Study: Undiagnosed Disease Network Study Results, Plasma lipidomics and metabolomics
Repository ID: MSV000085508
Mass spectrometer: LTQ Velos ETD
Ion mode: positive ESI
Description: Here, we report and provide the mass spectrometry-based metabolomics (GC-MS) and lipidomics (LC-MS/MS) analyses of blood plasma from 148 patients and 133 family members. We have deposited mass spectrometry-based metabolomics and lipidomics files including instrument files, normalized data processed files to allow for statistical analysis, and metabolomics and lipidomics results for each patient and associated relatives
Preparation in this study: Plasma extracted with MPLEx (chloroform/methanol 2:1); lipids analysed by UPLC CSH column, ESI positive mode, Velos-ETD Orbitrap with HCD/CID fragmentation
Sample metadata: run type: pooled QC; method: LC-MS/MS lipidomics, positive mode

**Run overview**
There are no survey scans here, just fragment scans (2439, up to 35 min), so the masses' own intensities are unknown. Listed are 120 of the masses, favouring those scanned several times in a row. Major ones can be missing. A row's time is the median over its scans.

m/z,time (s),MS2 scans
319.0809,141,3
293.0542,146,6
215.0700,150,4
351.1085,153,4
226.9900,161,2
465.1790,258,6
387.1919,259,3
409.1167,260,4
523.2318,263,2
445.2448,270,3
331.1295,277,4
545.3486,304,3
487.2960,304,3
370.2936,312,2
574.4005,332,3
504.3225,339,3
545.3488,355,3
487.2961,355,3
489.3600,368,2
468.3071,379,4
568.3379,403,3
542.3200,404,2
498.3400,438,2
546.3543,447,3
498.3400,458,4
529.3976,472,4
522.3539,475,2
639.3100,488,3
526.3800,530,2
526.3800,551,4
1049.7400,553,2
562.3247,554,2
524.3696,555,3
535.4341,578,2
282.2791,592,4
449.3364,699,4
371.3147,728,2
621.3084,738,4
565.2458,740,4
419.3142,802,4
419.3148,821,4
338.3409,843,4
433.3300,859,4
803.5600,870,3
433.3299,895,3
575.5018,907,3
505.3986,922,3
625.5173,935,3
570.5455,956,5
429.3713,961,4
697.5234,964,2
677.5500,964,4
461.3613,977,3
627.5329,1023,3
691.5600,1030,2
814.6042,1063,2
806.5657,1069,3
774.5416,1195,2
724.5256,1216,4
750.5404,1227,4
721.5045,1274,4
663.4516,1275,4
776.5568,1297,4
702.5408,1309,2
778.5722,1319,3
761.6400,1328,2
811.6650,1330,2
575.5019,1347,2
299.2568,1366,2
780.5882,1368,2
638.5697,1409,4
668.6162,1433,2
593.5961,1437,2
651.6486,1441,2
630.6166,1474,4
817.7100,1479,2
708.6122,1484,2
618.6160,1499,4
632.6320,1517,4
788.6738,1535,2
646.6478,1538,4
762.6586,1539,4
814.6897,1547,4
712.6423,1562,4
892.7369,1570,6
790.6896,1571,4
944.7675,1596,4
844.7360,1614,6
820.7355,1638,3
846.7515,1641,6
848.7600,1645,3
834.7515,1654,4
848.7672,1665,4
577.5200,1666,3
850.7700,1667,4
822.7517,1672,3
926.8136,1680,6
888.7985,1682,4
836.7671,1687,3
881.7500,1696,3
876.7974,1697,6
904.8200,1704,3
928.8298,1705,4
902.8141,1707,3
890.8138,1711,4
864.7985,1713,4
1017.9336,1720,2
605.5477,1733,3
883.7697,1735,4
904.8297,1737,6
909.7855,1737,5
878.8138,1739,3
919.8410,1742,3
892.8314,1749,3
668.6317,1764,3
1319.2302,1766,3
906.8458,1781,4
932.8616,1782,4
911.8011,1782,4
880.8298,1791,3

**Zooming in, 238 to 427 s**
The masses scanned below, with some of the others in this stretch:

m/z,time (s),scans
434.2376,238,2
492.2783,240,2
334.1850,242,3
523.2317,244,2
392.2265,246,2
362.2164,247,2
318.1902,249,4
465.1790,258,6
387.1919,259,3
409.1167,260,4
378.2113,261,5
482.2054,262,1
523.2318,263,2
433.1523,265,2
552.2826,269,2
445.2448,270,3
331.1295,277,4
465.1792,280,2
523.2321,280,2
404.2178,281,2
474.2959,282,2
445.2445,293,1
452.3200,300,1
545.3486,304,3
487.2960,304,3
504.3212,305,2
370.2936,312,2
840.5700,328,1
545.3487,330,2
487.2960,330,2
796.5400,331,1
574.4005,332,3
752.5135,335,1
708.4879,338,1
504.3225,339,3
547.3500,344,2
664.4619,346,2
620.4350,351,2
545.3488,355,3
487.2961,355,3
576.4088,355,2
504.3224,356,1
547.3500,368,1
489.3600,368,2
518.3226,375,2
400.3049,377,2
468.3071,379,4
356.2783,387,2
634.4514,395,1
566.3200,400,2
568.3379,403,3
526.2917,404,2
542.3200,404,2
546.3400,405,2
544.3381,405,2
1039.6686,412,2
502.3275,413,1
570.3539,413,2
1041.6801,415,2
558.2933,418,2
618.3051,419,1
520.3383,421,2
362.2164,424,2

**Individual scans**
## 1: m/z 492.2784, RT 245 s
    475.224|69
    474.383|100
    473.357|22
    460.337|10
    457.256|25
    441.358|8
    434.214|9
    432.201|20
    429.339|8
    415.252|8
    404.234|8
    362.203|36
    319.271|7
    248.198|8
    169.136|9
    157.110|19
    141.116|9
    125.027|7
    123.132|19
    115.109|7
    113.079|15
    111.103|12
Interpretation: Composition C23H42NO10+; not identified further. A better scan would help confirm this.

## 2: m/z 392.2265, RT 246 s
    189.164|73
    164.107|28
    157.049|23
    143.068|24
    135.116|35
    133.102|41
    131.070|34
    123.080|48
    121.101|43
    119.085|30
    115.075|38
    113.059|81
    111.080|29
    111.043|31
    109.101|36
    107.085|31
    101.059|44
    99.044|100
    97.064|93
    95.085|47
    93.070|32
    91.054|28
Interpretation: Ion formula probably C18H34NO8+. (p = 0.78).
Annotated peaks: 189.164 C14H21+; 164.107 C10H14NO+; 157.049 C7H9O4+; 135.116 C10H15+; 133.102 C10H13+; 131.070 C6H11O3+; 123.080 C8H11O+; 121.101 C9H13+; 119.085 C9H11+; 115.075 C6H11O2+; 113.059 C6H9O2+; 111.080 C7H11O+; 111.043 C6H7O2+; 109.101 C8H13+; 107.085 C8H11+; 101.059 C5H9O2+; 99.044 C5H7O2+; 97.064 C6H9O+; 95.085 C7H11+; 93.070 C7H9+; 91.054 C7H7+

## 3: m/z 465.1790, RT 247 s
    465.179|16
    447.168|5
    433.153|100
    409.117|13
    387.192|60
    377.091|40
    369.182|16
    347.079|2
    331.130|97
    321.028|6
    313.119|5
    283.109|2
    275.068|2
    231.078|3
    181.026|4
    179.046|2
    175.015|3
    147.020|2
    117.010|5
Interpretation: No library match. Ranked ion formulas (unconfirmed): C20H35O8P2+, score 0.61. Top candidate: [M+H]+ of C20H34O8P2. Under C20H35O8P2+: fragment formulas: 447.168 C20H33O7P2+, 433.153 C19H31O7P2+, 409.117 C16H27O8P2+, 377.091 C15H23O7P2+, 369.182 C19H30O5P+, 321.028 C11H15O7P2+, 313.119 C15H22O5P+, 181.026 C5H10O5P+. Precursor loses CH4O to 433.153, C4H8 to 409.117.

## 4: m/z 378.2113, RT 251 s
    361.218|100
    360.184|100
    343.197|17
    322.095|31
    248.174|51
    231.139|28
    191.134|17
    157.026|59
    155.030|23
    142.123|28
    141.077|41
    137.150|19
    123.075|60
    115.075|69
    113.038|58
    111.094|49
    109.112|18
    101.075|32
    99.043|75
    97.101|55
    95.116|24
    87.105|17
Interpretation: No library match. Formula: undetermined. Small ions: 113.038 C9H5+, 97.101 C7H13+.

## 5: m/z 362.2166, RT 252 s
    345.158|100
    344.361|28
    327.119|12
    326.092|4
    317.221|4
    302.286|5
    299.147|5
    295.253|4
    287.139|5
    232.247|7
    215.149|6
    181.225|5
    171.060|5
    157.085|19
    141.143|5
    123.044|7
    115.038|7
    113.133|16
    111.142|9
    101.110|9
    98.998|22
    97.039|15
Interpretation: Composition C17H32NO7+; not identified further. A better scan would help confirm this. Some main peaks are unassigned, so the spectrum may be mixed.

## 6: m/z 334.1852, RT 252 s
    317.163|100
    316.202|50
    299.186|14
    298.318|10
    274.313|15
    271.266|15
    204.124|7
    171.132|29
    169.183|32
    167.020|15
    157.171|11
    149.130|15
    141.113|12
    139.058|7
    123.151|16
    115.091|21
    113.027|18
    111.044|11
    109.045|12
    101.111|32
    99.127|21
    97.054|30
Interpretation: Composition C15H28NO7+; not identified further. A better scan would help confirm this.

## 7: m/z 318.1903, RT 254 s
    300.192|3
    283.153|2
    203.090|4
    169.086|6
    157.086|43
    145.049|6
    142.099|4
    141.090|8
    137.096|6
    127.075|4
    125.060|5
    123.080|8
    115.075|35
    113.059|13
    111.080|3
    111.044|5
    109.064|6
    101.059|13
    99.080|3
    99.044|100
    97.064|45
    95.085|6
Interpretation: Ion C15H28NO6+, likely [M+NH4]+ of C15H24O6; structure open. (p = 0.87).
Annotated peaks: 203.090 C9H15O5+ (loss of C6H13NO); 169.086 C9H13O3+ (loss of C6H15NO3); 157.086 C8H13O3+ (loss of C7H15NO3); 145.049 C6H9O4+ (loss of C9H19NO2); 141.090 C8H13O2+ (loss of C7H15NO4); 137.096 C9H13O+ (loss of C6H15NO5); 125.060 C7H9O2+ (loss of C8H19NO4); 123.080 C8H11O+ (loss of C7H17NO5); 115.075 C6H11O2+; 113.059 C6H9O2+; 111.044 C6H7O2+; 109.064 C7H9O+; 101.059 C5H9O2+; 99.044 C5H7O2+; 97.064 C6H9O+; 95.085 C7H11+
Ranked candidates for C15H24O6 [M+NH4]+: CC=COC1C(C2COC(C)(C)O2)OC2OC(C)(C)OC21 0.11; other 0.89

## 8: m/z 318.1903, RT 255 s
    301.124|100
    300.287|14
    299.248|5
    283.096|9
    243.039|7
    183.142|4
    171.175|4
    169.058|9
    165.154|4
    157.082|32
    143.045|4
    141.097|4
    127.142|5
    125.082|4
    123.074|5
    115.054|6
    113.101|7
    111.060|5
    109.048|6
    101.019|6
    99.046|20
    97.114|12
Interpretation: Composition C15H28NO6+; not identified further. A better scan would help confirm this. Some main peaks are unassigned, so the spectrum may be mixed.

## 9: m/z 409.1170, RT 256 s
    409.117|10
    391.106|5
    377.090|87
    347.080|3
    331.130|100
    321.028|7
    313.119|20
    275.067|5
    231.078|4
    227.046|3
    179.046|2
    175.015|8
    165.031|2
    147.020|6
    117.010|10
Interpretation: Reads as metal adduct ion. (p = 0.80)

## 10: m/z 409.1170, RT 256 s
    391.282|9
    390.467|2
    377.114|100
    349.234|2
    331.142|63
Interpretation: Reads as metal adduct ion. A better scan would help confirm this. (p = 0.79)

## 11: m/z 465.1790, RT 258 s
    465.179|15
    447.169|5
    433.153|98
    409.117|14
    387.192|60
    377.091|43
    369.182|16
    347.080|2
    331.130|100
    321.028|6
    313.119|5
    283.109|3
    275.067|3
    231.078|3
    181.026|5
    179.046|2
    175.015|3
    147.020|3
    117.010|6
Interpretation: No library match. Ranked ion formulas (unconfirmed): C20H35O8P2+, score 0.66. Top candidate: [M+H]+ of C20H34O8P2. Under C20H35O8P2+: fragment formulas: 447.169 C20H33O7P2+, 433.153 C19H31O7P2+, 409.117 C16H27O8P2+, 377.091 C15H23O7P2+, 369.182 C19H30O5P+, 321.028 C11H15O7P2+, 313.119 C15H22O5P+, 181.026 C5H10O5P+. Precursor loses CH4O to 433.153, C4H8 to 409.117.

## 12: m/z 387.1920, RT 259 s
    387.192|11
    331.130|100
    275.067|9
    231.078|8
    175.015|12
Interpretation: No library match. Ranked ion formulas (unconfirmed): C19H32O6P+, score 0.55; C24H28NaO3+, score 0.09. Top candidate: [M+H]+ of C19H31O6P. Under C19H32O6P+: fragments: 331.130 C15H24O6P+, 275.067 C11H16O6P+, 231.078 C10H16O4P+, 175.015 C6H8O4P+. Precursor loses C4H8 to 331.130.

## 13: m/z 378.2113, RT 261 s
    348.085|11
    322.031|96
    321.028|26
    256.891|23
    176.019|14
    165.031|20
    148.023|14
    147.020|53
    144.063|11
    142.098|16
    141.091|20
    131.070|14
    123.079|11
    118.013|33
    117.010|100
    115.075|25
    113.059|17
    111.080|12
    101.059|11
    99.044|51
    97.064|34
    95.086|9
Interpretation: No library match. Formula: undetermined. Small ions: 141.091 C8H13O2+, 131.070 C6H11O3+, 115.075 C6H11O2+, 113.059 C6H9O2+, 97.064 C6H9O+, 95.086 C7H11+.

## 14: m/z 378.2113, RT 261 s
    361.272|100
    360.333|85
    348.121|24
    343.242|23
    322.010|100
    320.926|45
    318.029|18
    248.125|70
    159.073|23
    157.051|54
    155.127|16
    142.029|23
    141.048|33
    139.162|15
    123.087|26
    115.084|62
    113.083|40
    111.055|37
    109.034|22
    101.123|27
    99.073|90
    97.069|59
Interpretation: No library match. Formula: undetermined. Small ions: 111.055 C5H7N2O+.

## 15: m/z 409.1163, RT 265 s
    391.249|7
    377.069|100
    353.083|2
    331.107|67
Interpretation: Reads as metal adduct ion. A better scan would help confirm this. (p = 0.79)

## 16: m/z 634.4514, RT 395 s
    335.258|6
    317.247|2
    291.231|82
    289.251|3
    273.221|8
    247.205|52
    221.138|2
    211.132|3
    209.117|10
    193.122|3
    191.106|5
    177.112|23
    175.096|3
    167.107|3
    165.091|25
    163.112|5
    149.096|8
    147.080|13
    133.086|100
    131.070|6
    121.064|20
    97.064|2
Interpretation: [M+NH4]+ of C33H60O10; best candidate, uncertain: Nonoxynol-9, CCCCCCCCCc1ccc(OCCOCCOCCOCCOCCOCCOCCOCCOCCO)cc1. (p = 0.52). Class: Phenol ethers.
Annotated peaks: 335.258 C21H35O3+; 291.231 C19H31O2+; 273.221 C19H29O+; 247.205 C17H27O+; 209.117 C12H17O3+; 191.106 C12H15O2+; 177.112 C8H17O4+; 165.091 C10H13O2+; 163.112 C11H15O+; 149.096 C10H13O+; 147.080 C10H11O+; 133.086 C6H13O3+; 131.070 C6H11O3+; 121.064 C8H9O+
Ranked candidates for C33H60O10 [M+NH4]+: Nonoxynol-9, CCCCCCCCCc1ccc(OCCOCCOCCOCCOCCOCCOCCOCCOCCO)cc1 0.52; CCC(C)CCC(CC)c1ccc(OCCOCCOCCOCCOCCOCCOCCOCCOCCO)cc1 0.07; CCC(C)CC(C)(CC)c1ccc(OCCOCCOCCOCCOCCOCCOCCOCCOCCO)cc1 0.06; CCCCCCC(C)(C)c1ccc(OCCOCCOCCOCCOCCOCCOCCOCCOCCO)cc1 0.05; other 0.30

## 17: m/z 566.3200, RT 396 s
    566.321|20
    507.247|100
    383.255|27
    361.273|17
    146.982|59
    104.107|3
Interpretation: Probably LPC 20:4, C28H50NO7P, as [M+Na]+. (p = 0.89).
Annotated peaks: 566.321 C28H50NNaO7P+ (precursor); 507.247 C25H41NaO7P+ (loss of C3H9N); 361.273 C23H37O3+; 146.982 C2H5NaO4P+

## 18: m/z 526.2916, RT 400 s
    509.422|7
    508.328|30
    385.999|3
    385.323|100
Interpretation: Ion formula probably C27H45NO7P+. A better scan would help confirm this. Some main peaks are unassigned, so the spectrum may be mixed.

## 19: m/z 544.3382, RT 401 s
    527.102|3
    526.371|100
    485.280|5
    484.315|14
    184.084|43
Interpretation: Composition C28H51NO7P+; not identified further. A better scan would help confirm this. Some main peaks are unassigned, so the spectrum may be mixed.

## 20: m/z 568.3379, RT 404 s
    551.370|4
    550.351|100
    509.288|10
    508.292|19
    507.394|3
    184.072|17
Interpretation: Composition C30H51NO7P+; not identified further. A better scan would help confirm this. Some main peaks are unassigned, so the spectrum may be mixed.

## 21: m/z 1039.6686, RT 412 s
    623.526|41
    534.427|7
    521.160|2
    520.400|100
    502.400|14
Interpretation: Ion formula probably C52H101N2O14P2+. A better scan would help confirm this. Some main peaks are unassigned, so the spectrum may be mixed.

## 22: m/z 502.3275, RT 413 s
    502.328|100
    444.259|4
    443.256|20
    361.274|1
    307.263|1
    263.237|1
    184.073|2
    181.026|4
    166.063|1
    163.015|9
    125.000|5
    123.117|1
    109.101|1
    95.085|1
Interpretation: Probably LPC O-18:4, C26H48NO6P, as [M+H]+. (p = 0.87).
Annotated peaks: 502.328 C26H49NO6P+ (precursor); 443.256 C23H40O6P+ (loss of C3H9N); 361.274 C23H37O3+; 263.237 C18H31O+; 184.073 C5H15NO4P+; 181.026 C5H10O5P+; 163.015 C5H8O4P+; 125.000 C2H6O4P+; 95.085 C7H11+

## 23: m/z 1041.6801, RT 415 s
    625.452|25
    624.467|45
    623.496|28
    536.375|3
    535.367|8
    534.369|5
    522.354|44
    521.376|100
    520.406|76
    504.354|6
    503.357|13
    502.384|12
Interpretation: Ion formula probably C52H101N2O14P2+. The selected precursor is its M+2 isotope peak.

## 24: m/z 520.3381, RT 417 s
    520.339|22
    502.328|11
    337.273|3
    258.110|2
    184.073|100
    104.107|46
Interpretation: lysophosphatidylcholine; LPC 18:2; C26H50NO7P; [M+H]+.
Annotated peaks: 520.339 C26H51NO7P+ (precursor); 502.328 C26H49NO6P+ (loss of H2O); 184.073 C5H15NO4P+; 104.107 C5H14NO+

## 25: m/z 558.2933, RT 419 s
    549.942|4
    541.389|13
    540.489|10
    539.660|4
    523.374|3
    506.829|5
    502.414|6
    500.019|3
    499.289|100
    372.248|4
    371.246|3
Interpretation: Appears at about the same time as scan 24, and together they fit one molecule, C26H50NO7P, as [M+H]+ there and [M+K]+ here. The ion is then C26H50KNO7P+.

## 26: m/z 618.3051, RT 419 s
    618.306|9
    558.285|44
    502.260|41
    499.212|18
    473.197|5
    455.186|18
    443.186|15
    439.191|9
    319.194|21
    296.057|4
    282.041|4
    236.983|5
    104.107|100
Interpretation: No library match. Formula: undetermined. Precursor loses C2H4O2 to 558.285. Small ions: 104.107 C5H14NO+.

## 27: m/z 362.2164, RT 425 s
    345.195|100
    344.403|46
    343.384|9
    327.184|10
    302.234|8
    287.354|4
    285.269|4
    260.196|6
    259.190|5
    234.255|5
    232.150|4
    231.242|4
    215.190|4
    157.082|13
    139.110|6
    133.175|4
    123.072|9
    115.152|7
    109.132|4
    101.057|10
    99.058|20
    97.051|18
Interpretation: Composition C17H32NO7+; not identified further. A better scan would help confirm this.

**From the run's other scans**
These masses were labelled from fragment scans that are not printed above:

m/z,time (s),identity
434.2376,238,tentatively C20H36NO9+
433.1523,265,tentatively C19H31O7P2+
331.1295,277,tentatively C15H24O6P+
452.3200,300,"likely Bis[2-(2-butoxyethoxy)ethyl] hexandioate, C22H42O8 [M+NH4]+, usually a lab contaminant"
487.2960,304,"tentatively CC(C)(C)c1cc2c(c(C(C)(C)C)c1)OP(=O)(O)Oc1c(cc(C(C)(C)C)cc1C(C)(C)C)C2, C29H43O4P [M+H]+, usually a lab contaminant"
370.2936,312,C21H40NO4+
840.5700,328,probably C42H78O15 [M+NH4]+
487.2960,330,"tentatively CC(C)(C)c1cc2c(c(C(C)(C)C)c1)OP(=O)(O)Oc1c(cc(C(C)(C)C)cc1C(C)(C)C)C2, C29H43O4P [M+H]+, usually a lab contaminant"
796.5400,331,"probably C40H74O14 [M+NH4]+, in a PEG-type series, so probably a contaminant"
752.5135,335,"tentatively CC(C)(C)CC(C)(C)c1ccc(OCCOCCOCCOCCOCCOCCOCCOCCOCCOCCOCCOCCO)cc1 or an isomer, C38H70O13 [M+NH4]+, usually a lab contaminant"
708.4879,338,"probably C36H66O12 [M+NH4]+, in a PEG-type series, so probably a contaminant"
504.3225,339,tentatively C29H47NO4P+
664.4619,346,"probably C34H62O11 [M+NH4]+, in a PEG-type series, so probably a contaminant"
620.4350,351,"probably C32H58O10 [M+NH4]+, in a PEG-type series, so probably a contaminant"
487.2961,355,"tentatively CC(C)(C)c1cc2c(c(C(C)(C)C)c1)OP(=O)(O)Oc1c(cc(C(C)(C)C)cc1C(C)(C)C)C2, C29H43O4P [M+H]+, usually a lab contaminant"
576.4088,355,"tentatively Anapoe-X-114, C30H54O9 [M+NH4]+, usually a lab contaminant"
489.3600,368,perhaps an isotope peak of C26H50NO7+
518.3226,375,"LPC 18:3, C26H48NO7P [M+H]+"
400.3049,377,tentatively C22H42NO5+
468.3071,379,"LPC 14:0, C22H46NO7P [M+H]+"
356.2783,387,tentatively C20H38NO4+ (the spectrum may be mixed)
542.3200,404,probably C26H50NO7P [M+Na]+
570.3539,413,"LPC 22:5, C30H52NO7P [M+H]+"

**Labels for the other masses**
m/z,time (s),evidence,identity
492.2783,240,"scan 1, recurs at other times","probably C23H42NO10+ (perhaps background, or a peak's tail)"
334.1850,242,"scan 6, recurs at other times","probably C15H28NO7+ (perhaps background, or a peak's tail)"
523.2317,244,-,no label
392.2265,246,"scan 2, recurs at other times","tentatively C18H34NO8+ (perhaps background, or a peak's tail)"
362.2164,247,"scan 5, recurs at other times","probably C17H32NO7+ (the spectrum may be mixed) (perhaps background, or a peak's tail)"
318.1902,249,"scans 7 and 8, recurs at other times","probably C15H24O6 [M+NH4]+ (perhaps background, or a peak's tail)"
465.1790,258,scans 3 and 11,no label
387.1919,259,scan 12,no label
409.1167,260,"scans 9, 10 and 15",probably a metal adduct ion
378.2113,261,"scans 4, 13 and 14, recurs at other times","no label (perhaps background, or a peak's tail)"
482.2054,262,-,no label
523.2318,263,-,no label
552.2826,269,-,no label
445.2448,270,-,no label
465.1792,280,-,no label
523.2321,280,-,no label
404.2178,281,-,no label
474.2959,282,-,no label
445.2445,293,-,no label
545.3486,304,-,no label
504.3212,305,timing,"probably [M+NH4]+ of the molecule that gives 487.2960 (C29H43O4P), usually a lab contaminant"
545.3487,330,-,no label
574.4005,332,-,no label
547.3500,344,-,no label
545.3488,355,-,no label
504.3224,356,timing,"probably [M+NH4]+ of the molecule that gives 487.2961 (C29H43O4P), usually a lab contaminant"
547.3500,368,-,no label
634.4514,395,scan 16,"tentatively Nonoxynol-9, C33H60O10 [M+NH4]+, usually a lab contaminant"
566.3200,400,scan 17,"likely LPC 20:4, C28H50NO7P [M+Na]+"
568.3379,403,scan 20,probably C30H51NO7P+ (the spectrum may be mixed)
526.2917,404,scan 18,tentatively C27H45NO7P+ (the spectrum may be mixed)
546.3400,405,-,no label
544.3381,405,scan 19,probably C28H51NO7P+ (the spectrum may be mixed)
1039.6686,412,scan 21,tentatively C52H101N2O14P2+ (the spectrum may be mixed)
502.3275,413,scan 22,"likely LPC O-18:4, C26H48NO6P [M+H]+"
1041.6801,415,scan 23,perhaps an isotope peak of C52H101N2O14P2+
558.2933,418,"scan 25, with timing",probably [M+K]+ of the molecule that gives 520.3383 (LPC 18:2)
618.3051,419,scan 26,no label
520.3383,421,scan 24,"LPC 18:2, C26H50NO7P [M+H]+"
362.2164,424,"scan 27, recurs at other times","probably C17H32NO7+ (perhaps background, or a peak's tail)"

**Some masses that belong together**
- At 304 s, 2 masses probably come from one molecule, tentatively CC(C)(C)c1cc2c(c(C(C)(C)C)c1)OP(=O)(O)Oc1c(cc(C(C)(C)C)cc1C(C)(C)C)C2 (C29H43O4P), usually a lab contaminant: 487.2960 [M+H]+ and 504.3212 [M+NH4]+.
- At 355 s, 2 masses probably come from one molecule, tentatively CC(C)(C)c1cc2c(c(C(C)(C)C)c1)OP(=O)(O)Oc1c(cc(C(C)(C)C)cc1C(C)(C)C)C2 (C29H43O4P), usually a lab contaminant: 487.2961 [M+H]+ and 504.3224 [M+NH4]+.
- At 421 s, 2 masses probably come from one molecule, LPC 18:2 (C26H50NO7P): 520.3383 [M+H]+ and 558.2933 [M+K]+.